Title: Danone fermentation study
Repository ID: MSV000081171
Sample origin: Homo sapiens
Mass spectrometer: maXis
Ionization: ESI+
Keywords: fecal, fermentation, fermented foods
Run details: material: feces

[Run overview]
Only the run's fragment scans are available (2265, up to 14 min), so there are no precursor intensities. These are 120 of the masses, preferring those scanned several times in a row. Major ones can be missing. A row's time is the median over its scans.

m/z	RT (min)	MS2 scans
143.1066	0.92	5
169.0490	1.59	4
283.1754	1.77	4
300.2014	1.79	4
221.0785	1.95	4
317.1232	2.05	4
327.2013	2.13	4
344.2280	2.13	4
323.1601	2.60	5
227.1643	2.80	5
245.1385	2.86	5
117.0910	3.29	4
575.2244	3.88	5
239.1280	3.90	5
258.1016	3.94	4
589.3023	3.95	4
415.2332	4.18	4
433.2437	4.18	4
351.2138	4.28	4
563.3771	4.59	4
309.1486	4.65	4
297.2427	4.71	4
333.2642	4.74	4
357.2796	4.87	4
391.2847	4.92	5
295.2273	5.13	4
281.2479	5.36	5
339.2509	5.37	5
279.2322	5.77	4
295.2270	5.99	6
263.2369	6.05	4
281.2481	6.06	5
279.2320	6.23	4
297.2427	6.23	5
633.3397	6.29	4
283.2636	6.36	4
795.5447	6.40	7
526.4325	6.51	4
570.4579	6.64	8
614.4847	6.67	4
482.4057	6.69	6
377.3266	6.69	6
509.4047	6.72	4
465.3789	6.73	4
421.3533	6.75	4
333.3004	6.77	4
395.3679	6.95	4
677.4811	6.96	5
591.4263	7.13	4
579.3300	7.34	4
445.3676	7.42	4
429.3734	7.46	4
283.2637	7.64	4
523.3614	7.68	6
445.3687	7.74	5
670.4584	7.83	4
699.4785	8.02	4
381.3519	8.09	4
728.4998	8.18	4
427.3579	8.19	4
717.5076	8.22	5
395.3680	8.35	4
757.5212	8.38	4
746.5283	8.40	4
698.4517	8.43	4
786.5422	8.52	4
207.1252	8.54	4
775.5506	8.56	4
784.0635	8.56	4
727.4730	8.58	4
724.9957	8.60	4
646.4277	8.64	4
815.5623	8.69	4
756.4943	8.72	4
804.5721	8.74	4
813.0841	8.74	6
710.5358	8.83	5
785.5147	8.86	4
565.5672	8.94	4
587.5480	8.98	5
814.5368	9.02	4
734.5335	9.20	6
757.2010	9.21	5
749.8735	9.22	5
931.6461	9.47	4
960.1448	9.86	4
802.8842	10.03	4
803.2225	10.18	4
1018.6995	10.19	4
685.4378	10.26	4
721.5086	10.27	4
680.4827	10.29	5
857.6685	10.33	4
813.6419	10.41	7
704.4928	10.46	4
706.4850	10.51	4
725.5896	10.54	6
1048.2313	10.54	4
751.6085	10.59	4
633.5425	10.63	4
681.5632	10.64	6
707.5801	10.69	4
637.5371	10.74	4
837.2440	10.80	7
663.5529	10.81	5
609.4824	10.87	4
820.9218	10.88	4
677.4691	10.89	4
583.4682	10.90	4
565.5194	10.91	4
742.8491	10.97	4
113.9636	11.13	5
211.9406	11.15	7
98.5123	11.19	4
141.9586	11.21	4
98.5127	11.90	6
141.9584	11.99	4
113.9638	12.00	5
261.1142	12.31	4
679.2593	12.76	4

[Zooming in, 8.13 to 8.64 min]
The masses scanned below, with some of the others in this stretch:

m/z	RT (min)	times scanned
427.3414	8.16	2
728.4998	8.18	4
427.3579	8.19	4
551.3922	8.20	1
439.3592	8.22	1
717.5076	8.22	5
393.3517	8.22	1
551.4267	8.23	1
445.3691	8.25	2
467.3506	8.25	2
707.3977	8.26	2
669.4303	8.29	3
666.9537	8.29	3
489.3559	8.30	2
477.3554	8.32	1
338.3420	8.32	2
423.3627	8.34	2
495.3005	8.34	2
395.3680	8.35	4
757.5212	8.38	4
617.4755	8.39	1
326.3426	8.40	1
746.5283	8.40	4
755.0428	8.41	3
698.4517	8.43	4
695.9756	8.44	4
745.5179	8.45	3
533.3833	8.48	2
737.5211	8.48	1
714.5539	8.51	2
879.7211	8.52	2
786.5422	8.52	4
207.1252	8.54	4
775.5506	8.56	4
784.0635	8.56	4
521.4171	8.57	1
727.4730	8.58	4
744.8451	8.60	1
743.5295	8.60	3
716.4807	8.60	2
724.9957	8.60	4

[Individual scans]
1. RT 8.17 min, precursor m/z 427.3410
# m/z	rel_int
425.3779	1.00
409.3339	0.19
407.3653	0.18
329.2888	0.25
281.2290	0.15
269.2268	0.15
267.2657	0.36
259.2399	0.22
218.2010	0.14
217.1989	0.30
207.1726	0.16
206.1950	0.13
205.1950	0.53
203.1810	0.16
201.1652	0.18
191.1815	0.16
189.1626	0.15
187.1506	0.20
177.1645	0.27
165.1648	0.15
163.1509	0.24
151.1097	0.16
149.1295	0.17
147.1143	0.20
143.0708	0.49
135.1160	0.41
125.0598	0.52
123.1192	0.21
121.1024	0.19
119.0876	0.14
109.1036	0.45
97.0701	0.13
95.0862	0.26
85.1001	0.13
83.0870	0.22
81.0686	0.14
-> Ion formula probably C25H47O5+. A better scan would help confirm this.

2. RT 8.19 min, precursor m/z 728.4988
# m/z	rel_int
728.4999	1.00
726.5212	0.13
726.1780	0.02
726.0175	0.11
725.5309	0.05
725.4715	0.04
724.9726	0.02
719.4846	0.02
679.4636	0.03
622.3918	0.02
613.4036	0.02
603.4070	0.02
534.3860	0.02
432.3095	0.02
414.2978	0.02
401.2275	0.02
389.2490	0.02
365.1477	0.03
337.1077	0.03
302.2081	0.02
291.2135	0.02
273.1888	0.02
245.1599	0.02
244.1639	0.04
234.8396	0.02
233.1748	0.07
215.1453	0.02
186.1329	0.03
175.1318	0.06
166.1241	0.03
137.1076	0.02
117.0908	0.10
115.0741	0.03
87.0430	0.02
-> By mass alone: 137.1076 C8H13N2+, 117.0908 C6H13O2+.

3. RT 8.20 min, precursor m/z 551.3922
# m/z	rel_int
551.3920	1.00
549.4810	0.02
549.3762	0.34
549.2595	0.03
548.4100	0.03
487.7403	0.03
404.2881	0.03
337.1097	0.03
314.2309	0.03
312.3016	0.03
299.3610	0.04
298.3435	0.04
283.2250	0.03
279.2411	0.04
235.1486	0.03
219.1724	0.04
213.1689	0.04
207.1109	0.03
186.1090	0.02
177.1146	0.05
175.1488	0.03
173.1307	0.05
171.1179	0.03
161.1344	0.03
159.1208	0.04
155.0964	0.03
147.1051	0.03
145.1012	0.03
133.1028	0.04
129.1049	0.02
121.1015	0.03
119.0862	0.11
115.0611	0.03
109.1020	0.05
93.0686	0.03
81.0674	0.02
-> Ion formula probably C30H56NaO7+. A better scan would help confirm this.

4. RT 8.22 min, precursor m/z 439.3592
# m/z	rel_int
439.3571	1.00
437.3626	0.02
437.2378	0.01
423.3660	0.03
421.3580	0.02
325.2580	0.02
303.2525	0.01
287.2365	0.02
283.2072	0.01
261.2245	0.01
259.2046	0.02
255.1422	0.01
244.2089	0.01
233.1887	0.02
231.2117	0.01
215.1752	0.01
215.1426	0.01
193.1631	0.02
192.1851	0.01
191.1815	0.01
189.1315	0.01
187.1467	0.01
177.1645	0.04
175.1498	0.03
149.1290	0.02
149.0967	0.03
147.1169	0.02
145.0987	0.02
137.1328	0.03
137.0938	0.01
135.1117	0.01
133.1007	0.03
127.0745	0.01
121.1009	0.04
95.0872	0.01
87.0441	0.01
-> Ion formula probably C30H47O2+. A better scan would help confirm this.

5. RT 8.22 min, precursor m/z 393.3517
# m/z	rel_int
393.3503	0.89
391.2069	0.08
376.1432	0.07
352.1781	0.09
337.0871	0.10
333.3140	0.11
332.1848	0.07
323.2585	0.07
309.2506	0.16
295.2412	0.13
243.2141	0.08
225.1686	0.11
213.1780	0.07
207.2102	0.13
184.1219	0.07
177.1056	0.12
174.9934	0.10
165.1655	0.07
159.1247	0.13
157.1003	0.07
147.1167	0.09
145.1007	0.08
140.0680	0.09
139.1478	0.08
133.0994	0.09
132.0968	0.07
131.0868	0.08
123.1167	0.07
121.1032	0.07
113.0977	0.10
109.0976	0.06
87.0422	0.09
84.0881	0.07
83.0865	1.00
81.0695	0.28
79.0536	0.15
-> Ion formula probably C29H45+. A better scan would help confirm this.
Peak assignments: 79.0536: C6H7+; 81.0695: C6H9+; 83.0865: C6H11+; 123.1167: C9H15+; 139.1478: C10H19+; 145.1007: C11H13+; 147.1167: C11H15+; 157.1003: C12H13+; 207.2102: C15H27+; 295.2412: C22H31+; 393.3503: C29H45+ (precursor)

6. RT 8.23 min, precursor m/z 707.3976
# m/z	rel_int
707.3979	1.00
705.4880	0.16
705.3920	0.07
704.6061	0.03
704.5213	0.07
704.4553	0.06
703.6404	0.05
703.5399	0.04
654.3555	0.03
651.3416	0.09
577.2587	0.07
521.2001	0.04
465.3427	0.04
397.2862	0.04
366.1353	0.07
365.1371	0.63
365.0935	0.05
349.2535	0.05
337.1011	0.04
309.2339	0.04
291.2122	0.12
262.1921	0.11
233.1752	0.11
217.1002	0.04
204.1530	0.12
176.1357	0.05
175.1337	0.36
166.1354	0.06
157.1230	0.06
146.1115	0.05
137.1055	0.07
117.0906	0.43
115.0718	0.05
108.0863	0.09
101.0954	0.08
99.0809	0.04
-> By mass alone: 157.1230 C9H17O2+, 99.0809 C6H11O+.

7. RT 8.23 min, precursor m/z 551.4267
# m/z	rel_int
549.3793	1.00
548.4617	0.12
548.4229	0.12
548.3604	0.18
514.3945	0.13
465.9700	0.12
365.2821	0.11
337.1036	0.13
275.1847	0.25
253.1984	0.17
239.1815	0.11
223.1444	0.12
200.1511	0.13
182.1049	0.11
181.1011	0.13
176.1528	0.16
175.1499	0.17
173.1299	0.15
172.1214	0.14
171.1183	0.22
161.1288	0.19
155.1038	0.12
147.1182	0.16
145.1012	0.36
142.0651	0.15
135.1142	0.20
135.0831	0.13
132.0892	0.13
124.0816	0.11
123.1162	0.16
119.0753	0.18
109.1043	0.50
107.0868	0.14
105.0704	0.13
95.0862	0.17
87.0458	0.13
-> The ion is C40H55O+. A better scan would help confirm this.

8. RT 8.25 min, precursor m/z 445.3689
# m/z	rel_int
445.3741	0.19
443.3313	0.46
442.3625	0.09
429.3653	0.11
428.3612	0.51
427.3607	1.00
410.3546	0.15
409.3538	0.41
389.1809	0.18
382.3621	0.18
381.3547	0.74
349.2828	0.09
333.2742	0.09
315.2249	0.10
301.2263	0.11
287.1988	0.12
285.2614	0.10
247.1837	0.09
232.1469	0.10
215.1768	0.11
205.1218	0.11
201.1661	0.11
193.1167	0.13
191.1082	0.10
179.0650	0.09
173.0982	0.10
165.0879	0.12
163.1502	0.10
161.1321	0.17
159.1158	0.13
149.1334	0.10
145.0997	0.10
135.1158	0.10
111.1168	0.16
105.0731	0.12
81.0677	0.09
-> The ion is C29H49O3+. A better scan would help confirm this.

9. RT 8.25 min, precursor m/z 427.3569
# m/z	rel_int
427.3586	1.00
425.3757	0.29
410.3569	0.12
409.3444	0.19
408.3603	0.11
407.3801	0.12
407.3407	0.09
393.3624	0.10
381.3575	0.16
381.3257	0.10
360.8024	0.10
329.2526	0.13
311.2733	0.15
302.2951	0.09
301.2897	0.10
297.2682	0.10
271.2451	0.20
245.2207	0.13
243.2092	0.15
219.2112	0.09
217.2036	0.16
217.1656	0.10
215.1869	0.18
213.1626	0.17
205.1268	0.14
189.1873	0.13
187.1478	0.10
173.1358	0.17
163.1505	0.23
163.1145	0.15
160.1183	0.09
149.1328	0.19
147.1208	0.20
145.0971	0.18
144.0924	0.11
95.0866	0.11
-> Ion formula probably C29H47O2+.

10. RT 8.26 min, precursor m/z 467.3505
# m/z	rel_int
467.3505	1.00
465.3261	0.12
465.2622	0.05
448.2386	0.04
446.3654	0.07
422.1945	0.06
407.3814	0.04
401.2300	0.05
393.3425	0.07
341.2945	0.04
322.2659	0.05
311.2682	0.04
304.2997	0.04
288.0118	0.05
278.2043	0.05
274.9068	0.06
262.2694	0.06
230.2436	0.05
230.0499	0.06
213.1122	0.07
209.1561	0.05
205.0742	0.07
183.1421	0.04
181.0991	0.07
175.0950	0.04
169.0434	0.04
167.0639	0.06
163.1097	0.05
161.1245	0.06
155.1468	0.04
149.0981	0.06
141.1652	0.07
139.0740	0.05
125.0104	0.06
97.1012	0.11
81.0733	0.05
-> Ion formula probably C29H48NaO3+. This ion alone may not settle the call.

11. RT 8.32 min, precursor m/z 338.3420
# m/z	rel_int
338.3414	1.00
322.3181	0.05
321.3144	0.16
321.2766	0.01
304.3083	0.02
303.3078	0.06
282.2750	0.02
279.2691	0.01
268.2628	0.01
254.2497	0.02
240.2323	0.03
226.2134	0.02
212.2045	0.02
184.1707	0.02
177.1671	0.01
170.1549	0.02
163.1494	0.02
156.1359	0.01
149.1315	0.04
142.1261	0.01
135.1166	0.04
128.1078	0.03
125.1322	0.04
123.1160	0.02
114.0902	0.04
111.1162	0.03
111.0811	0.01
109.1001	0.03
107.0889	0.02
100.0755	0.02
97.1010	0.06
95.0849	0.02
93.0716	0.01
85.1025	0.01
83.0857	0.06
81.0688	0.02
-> Likely formula C22H43NO ([M+H]+, ion C22H44NO+). Likely class: Fatty Acyls.
Peak assignments: 83.0857: C6H11+; 95.0849: C7H11+; 97.1010: C7H13+; 100.0755: C5H10NO+; 111.0811: C7H11O+; 111.1162: C8H15+; 123.1160: C9H15+; 125.1322: C9H17+; 128.1078: C7H14NO+; 135.1166: C10H15+; 170.1549: C10H20NO+; 184.1707: C11H22NO+; 240.2323: C15H30NO+; 268.2628: C17H34NO+; 279.2691: C19H35O+; 321.3144: C22H41O+; 338.3414: C22H44NO+ (precursor)

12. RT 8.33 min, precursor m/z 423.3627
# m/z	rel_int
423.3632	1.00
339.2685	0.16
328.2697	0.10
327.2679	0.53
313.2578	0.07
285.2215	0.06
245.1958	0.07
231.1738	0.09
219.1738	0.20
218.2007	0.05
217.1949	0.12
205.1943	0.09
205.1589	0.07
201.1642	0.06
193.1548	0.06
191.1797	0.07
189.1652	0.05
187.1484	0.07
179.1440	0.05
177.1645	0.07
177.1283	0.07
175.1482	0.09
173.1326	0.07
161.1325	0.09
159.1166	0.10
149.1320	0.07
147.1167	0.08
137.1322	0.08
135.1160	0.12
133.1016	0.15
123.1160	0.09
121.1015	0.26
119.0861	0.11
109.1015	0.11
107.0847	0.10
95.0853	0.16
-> Ion formula probably C30H47O+.
Peak assignments: 95.0853: C7H11+; 107.0847: C8H11+; 109.1015: C8H13+; 119.0861: C9H11+; 121.1015: C9H13+; 123.1160: C9H15+; 133.1016: C10H13+; 135.1160: C10H15+; 137.1322: C10H17+; 147.1167: C11H15+; 149.1320: C11H17+; 159.1166: C12H15+; 161.1325: C12H17+; 173.1326: C13H17+; 175.1482: C13H19+; 177.1283: C12H17O+; 177.1645: C13H21+; 179.1440: C12H19O+; 187.1484: C14H19+; 191.1797: C14H23+; 201.1642: C15H21+; 205.1589: C14H21O+; 205.1943: C15H25+; 217.1949: C16H25+; 219.1738: C15H23O+; 231.1738: C16H23O+; 285.2215: C20H29O+; 327.2679: C23H35O+; 339.2685: C24H35O+; 423.3632: C30H47O+ (precursor)

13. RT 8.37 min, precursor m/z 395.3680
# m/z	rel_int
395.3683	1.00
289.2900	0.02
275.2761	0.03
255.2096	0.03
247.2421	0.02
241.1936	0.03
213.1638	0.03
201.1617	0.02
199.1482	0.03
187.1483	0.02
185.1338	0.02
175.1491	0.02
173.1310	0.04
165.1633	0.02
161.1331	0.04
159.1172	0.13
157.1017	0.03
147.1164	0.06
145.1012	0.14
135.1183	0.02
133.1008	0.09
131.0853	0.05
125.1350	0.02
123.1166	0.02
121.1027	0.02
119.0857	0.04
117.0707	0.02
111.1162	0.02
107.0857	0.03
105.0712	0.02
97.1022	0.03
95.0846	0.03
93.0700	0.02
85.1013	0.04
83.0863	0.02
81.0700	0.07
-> Ion formula probably C29H47+. Likely class: Steroids and steroid derivatives.
Peak assignments: 81.0700: C6H9+; 83.0863: C6H11+; 85.1013: C6H13+; 93.0700: C7H9+; 97.1022: C7H13+; 107.0857: C8H11+; 111.1162: C8H15+; 117.0707: C9H9+; 119.0857: C9H11+; 123.1166: C9H15+; 131.0853: C10H11+; 133.1008: C10H13+; 145.1012: C11H13+; 147.1164: C11H15+; 157.1017: C12H13+; 159.1172: C12H15+; 161.1331: C12H17+; 165.1633: C12H21+; 175.1491: C13H19+; 187.1483: C14H19+; 199.1482: C15H19+; 213.1638: C16H21+; 247.2421: C18H31+; 289.2900: C21H37+; 395.3683: C29H47+ (precursor)
Chance of each structure: 19% Ikshusterol, CCC(CCC(C)C1CCC2C3C(O)C=C4CC(O)CCC4(C)C3CCC12C)C(C)C as [M+H-2H2O]+; 4% Stigmast-4-ene-3,6-diol, CCC(CCC(C)C1CCC2C3CC(O)C4=CC(O)CCC4(C)C3CCC12C)C(C)C as [M+H-2H2O]+; 4% CCC(CCC(C)C1CCC2C3C=CC4=CC=CCC4(C)C3CCC12C)C(C)C as [M+H]+; 73% none of these

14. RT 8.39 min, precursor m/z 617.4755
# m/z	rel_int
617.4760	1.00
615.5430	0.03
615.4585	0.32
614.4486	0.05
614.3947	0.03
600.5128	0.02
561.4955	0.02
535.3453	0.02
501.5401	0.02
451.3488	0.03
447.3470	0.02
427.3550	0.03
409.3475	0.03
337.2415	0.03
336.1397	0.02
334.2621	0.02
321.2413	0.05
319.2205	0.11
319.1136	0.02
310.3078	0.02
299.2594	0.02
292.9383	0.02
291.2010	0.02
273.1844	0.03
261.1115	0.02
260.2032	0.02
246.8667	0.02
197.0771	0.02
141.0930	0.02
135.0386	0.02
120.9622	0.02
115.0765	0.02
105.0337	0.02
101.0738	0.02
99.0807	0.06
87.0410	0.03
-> Ion formula probably C36H66NaO6+.

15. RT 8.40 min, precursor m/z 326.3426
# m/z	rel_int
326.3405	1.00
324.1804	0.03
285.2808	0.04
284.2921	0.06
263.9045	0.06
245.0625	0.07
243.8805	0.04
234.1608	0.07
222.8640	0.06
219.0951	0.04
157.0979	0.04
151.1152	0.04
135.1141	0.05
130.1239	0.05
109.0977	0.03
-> Ion formula probably C21H44NO+. A better scan would help confirm this.

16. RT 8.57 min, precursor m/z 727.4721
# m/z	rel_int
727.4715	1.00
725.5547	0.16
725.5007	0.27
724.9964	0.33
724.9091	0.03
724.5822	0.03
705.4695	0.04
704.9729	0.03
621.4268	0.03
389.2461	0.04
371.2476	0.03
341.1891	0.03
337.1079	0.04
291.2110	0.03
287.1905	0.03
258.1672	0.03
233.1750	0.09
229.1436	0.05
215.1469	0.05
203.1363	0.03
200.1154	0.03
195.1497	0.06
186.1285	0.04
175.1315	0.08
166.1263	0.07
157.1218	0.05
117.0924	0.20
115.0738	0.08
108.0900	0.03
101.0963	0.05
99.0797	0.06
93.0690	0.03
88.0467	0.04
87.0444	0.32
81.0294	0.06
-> By mass alone: 101.0963 C6H13O+, 87.0444 C4H7O2+.

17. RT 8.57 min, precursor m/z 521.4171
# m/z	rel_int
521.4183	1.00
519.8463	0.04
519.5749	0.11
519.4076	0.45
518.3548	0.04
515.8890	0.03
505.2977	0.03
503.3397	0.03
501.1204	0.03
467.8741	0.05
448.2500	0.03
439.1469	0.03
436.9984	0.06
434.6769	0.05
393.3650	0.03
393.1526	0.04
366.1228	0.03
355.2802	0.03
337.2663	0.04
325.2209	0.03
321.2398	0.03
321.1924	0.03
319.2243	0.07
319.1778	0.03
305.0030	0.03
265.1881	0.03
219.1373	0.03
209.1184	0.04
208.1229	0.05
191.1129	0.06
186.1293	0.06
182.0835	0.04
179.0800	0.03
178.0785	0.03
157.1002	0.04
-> Ion formula probably C30H58NaO5+. This ion alone may not settle the call.

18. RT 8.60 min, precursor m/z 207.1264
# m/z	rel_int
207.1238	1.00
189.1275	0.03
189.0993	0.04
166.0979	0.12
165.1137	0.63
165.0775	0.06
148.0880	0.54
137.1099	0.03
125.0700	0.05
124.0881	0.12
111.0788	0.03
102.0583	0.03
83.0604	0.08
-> Unassigned.

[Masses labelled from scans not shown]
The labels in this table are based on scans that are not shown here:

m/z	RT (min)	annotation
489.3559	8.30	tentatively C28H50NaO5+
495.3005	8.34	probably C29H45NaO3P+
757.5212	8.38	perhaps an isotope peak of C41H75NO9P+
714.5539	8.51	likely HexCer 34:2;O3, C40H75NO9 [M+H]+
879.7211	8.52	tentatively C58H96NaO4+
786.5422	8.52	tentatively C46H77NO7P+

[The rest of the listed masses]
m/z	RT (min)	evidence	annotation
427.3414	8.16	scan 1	tentatively C25H47O5+
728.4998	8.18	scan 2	no label
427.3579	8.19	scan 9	tentatively C29H47O2+
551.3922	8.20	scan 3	tentatively C30H56NaO7+
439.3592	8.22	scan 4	tentatively C30H47O2+
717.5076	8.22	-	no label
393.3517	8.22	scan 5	tentatively C29H45+
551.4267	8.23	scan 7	probably C40H55O+
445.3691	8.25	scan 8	probably C29H49O3+
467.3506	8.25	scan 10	tentatively C29H48NaO3+
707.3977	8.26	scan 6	no label
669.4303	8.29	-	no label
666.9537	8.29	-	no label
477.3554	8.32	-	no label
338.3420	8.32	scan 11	probably C22H43NO [M+H]+
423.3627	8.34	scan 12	tentatively C30H47O+
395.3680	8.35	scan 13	tentatively C29H47+
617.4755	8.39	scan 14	tentatively C36H66NaO6+
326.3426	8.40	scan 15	tentatively C21H44NO+
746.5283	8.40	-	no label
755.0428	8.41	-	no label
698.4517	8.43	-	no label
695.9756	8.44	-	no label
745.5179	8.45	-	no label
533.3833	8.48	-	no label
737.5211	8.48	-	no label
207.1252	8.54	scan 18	no label
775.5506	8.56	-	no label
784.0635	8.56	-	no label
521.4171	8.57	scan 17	tentatively C30H58NaO5+
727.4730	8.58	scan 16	no label
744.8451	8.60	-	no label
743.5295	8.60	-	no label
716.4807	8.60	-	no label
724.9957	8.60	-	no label